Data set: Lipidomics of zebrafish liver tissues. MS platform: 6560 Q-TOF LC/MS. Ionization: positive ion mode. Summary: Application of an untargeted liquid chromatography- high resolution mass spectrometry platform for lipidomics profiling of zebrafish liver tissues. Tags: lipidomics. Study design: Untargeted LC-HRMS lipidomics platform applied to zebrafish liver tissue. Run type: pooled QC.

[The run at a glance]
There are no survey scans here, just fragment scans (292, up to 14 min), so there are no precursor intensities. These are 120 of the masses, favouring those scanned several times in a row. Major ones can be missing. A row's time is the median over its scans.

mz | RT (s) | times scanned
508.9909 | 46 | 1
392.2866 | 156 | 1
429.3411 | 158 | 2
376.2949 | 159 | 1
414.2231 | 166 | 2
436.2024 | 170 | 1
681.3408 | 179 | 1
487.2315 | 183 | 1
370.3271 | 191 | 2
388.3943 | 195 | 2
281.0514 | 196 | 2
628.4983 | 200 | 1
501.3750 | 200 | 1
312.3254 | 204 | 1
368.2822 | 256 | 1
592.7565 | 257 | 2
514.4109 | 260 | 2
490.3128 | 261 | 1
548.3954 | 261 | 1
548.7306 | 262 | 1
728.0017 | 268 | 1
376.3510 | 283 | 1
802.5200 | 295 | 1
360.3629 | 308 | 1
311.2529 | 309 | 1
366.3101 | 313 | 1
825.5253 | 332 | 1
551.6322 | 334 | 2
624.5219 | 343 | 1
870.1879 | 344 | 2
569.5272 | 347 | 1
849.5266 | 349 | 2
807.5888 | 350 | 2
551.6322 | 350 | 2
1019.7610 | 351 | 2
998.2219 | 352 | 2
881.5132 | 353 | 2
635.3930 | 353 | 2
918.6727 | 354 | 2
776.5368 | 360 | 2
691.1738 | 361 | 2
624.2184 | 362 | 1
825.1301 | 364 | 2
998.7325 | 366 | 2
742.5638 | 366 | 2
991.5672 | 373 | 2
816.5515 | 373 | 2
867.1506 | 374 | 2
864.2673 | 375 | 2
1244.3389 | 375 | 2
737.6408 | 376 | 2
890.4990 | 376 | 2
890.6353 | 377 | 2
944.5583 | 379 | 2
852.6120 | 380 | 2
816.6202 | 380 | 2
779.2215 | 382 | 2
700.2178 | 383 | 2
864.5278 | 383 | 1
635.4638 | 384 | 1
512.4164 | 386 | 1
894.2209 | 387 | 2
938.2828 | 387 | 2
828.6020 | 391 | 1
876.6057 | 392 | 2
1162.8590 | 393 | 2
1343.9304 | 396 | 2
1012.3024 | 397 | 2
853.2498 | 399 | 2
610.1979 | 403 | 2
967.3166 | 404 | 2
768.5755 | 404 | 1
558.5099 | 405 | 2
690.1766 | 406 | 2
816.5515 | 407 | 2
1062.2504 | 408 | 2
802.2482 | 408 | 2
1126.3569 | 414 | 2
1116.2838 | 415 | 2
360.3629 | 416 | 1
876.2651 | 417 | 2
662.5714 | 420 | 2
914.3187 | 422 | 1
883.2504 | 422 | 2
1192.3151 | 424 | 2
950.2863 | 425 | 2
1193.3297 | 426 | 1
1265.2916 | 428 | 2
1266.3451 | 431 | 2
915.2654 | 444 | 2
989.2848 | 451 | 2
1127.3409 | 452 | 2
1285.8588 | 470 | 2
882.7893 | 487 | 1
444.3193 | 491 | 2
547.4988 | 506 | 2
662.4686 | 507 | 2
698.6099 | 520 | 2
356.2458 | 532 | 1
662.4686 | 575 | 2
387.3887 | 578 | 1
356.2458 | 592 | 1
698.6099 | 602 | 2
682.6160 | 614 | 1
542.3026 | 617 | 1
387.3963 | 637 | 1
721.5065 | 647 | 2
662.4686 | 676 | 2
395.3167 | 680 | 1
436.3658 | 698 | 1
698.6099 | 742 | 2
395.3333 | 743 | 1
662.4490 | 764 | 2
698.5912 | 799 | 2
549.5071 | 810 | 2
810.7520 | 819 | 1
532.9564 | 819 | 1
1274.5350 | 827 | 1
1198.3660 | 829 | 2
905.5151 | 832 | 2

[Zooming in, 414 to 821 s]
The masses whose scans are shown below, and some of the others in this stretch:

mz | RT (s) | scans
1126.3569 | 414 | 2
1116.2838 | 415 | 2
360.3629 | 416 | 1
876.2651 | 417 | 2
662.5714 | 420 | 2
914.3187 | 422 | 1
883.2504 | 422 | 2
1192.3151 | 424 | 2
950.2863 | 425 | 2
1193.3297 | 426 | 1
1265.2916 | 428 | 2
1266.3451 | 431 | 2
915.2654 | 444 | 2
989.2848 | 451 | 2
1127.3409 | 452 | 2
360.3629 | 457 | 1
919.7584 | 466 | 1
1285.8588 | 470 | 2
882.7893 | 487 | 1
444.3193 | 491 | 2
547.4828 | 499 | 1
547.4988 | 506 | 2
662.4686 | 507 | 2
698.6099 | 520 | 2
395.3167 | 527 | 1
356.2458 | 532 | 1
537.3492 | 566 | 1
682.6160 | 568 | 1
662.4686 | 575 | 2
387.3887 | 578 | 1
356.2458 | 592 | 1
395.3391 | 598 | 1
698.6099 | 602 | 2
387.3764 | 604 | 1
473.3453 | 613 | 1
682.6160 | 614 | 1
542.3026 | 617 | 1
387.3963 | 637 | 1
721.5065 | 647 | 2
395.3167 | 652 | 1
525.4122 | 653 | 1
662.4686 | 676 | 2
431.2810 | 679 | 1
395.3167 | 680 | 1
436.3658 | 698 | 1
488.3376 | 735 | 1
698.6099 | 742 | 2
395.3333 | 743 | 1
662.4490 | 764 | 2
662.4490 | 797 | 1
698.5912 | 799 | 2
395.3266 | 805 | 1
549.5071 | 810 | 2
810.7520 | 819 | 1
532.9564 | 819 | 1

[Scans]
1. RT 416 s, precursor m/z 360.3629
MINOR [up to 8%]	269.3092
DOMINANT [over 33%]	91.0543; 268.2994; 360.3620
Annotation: [M]+ of C25H46N: Cetalkonium, CCCCCCCCCCCCCCCC[N+](C)(C)Cc1ccccc1, or an isomer much like it. Class: Benzene and substituted derivatives.
Assigned peaks:
360.3620 precursor
268.2994 C18H38N+ (loss of C7H8)
91.0543 C7H7+

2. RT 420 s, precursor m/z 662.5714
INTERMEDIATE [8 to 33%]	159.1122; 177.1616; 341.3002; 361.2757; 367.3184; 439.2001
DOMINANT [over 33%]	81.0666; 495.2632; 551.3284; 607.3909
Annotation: The ion is C41H76NO5+. Some main peaks are unassigned, so the spectrum may be mixed.

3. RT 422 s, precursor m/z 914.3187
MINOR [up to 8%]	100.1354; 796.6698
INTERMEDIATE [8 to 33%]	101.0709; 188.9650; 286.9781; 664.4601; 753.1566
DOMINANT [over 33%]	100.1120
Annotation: Fragments with one fitting formula: 101.0709 C4H9N2O+, 100.1120 C6H14N+. Formula: undetermined. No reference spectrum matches.

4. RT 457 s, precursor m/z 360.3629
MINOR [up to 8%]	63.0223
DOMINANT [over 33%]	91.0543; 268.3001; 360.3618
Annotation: [M]+ of C25H46N: Cetalkonium, CCCCCCCCCCCCCCCC[N+](C)(C)Cc1ccccc1, or an isomer much like it. Class: Benzene and substituted derivatives.
Assigned peaks:
360.3618 precursor
268.3001 C18H38N+ (loss of C7H8)
91.0543 C7H7+
63.0223 C5H3+

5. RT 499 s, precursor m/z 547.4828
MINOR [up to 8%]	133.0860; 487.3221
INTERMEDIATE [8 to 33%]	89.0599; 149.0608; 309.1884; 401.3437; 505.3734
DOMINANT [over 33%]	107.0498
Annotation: Fragments with one fitting formula: 107.0498 C7H7O+, 89.0599 C4H9O2+. Formula: undetermined. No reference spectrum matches.

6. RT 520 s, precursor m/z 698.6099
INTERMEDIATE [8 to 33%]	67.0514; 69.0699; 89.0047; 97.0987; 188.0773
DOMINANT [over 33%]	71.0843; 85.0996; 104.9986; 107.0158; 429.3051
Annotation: Fragments with one fitting formula: 69.0699 C5H9+. Formula: undetermined. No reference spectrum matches.

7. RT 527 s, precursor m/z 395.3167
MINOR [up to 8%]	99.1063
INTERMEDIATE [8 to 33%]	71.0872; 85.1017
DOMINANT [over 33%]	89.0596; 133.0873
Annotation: Fragments with one fitting formula: 89.0596 C4H9O2+, 85.1017 C6H13+. Formula: undetermined. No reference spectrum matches.

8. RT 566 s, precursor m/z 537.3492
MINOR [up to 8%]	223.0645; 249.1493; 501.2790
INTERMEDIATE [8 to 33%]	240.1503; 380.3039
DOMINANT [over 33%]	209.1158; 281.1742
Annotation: Tentative formulas, best first: C27H55O6P2+ 0.10. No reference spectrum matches.

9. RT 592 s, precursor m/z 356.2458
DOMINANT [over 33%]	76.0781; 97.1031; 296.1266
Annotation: Best ion formula, uncertain: C19H34NO5+. Some main peaks are unassigned, so the spectrum may be mixed.

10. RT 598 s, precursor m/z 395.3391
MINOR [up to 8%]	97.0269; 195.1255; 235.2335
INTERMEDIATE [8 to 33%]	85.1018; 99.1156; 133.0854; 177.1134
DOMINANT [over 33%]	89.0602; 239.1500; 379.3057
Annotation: Fragments with one fitting formula: 89.0602 C4H9O2+, 85.1018 C6H13+. Formula: undetermined. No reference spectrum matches.

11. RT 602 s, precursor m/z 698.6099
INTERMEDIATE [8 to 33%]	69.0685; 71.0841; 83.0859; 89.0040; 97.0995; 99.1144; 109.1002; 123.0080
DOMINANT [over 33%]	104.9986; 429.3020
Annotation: Fragments with one fitting formula: 83.0859 C6H11+. Formula: undetermined. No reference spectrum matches.

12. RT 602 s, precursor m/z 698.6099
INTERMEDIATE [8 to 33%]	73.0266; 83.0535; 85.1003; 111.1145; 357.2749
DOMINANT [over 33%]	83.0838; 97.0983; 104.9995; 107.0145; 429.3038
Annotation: Fragments with one fitting formula: 85.1003 C6H13+. Formula: undetermined. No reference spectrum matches.

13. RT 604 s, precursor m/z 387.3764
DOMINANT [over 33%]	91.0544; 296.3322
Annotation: The ion is C26H47N2+.
Assigned peaks:
296.3322 C20H42N+ (loss of C6H5N)
91.0544 C7H7+

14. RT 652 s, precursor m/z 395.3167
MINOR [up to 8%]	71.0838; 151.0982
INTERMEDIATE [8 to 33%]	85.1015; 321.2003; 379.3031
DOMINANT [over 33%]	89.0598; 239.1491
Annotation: Likely 2-(2-hydroxyethoxy)ethyl octadecanoate, CCCCCCCCCCCCCCCCCC(=O)OCCOCCO or a close isomer (C22H44O4, [M+Na]+).
Assigned peaks:
85.1015 C6H13+

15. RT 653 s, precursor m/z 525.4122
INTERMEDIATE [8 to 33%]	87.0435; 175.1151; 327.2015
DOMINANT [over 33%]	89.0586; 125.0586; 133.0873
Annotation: Best ion formula, uncertain: C26H57N2O8+. Another ion of the same compound would help confirm this.
Assigned peaks:
327.2015 C14H31O8+
125.0586 C7H9O2+
89.0586 C4H9O2+
87.0435 C4H7O2+

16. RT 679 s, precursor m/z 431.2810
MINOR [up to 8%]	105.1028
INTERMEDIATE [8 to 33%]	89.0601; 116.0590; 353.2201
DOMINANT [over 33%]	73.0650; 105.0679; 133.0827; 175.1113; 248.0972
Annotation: Fragments with one fitting formula: 89.0601 C4H9O2+, 73.0650 C4H9O+. Formula: undetermined. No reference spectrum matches.

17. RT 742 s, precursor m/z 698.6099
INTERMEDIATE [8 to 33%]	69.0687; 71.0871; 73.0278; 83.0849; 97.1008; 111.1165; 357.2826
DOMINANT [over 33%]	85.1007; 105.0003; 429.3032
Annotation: Fragments with one fitting formula: 111.1165 C8H15+, 97.1008 C7H13+, 85.1007 C6H13+, 83.0849 C6H11+, 73.0278 C3H5O2+, 69.0687 C5H9+. Formula: undetermined. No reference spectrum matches.

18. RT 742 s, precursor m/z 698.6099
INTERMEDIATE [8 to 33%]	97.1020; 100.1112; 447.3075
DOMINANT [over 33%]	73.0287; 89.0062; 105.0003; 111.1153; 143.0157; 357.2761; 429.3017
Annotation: Fragments with one fitting formula: 100.1112 C6H14N+, 97.1020 C7H13+, 73.0287 C3H5O2+. Formula: undetermined. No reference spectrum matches.

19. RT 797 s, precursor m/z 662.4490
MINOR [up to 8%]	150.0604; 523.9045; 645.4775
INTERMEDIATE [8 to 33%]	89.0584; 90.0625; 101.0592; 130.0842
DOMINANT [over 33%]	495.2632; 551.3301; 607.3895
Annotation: Best ion formula, uncertain: C34H64NO11+. This spectrum alone may not be enough to confirm it.
Assigned peaks:
101.0592 C5H9O2+

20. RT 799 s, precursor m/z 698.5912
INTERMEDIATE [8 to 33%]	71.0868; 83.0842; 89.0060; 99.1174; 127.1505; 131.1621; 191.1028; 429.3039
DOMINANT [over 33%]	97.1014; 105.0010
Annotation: Fragments with one fitting formula: 99.1174 C7H15+, 97.1014 C7H13+. Formula: undetermined. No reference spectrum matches.

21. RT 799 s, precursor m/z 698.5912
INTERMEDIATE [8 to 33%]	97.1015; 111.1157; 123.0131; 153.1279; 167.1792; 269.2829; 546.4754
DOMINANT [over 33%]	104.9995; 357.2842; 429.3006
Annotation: Fragments with one fitting formula: 167.1792 C12H23+, 153.1279 C10H17O+, 111.1157 C8H15+, 97.1015 C7H13+. Formula: undetermined. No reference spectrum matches.

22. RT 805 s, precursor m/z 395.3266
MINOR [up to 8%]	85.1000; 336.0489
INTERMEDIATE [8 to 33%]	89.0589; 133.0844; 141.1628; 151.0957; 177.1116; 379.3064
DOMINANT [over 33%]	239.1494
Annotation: Fragments with one fitting formula: 141.1628 C10H21+, 89.0589 C4H9O2+, 85.1000 C6H13+. Formula: undetermined. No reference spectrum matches.

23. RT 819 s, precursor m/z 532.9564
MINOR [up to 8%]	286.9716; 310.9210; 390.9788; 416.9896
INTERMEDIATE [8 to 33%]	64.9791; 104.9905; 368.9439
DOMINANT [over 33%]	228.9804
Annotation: Likely inorganic or metal-containing ion.

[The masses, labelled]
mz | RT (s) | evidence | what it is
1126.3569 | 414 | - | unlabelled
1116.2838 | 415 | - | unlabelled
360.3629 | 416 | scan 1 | Cetalkonium or an isomer, C25H46N [M]+, usually a lab contaminant
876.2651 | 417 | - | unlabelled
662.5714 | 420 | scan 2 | probably C41H76NO5+ (the spectrum may be mixed)
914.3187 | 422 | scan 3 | unlabelled
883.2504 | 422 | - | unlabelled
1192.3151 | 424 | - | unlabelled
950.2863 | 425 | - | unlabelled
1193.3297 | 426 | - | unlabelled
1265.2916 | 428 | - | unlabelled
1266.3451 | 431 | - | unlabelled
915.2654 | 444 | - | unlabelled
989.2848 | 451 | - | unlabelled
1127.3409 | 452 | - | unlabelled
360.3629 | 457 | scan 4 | Cetalkonium or an isomer, C25H46N [M]+, usually a lab contaminant
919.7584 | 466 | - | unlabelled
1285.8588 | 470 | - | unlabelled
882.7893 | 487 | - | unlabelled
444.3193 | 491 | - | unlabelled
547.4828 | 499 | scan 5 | unlabelled
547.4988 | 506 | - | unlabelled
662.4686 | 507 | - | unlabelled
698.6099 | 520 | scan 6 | unlabelled
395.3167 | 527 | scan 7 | unlabelled
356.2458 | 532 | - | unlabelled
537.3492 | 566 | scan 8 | unlabelled
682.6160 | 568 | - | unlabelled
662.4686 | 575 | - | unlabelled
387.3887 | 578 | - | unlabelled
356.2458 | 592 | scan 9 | tentatively C19H34NO5+ (the spectrum may be mixed)
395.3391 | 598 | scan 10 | unlabelled
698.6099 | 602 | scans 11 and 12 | unlabelled
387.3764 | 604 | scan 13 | C26H47N2+
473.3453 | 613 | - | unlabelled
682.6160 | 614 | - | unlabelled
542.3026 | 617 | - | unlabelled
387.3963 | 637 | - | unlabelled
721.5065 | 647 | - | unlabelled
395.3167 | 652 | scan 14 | likely 2-(2-hydroxyethoxy)ethyl octadecanoate or an isomer, C22H44O4 [M+Na]+, usually a lab contaminant
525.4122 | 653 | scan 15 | tentatively C26H57N2O8+
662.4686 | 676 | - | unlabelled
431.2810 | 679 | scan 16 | unlabelled
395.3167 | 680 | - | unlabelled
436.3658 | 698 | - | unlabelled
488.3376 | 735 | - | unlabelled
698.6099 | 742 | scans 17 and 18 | unlabelled
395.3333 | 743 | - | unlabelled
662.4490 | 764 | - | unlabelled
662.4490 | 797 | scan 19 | tentatively C34H64NO11+
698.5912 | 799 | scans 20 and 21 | unlabelled
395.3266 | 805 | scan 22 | unlabelled
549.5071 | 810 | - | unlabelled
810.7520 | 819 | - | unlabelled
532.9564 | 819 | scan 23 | probably an inorganic or metal-containing ion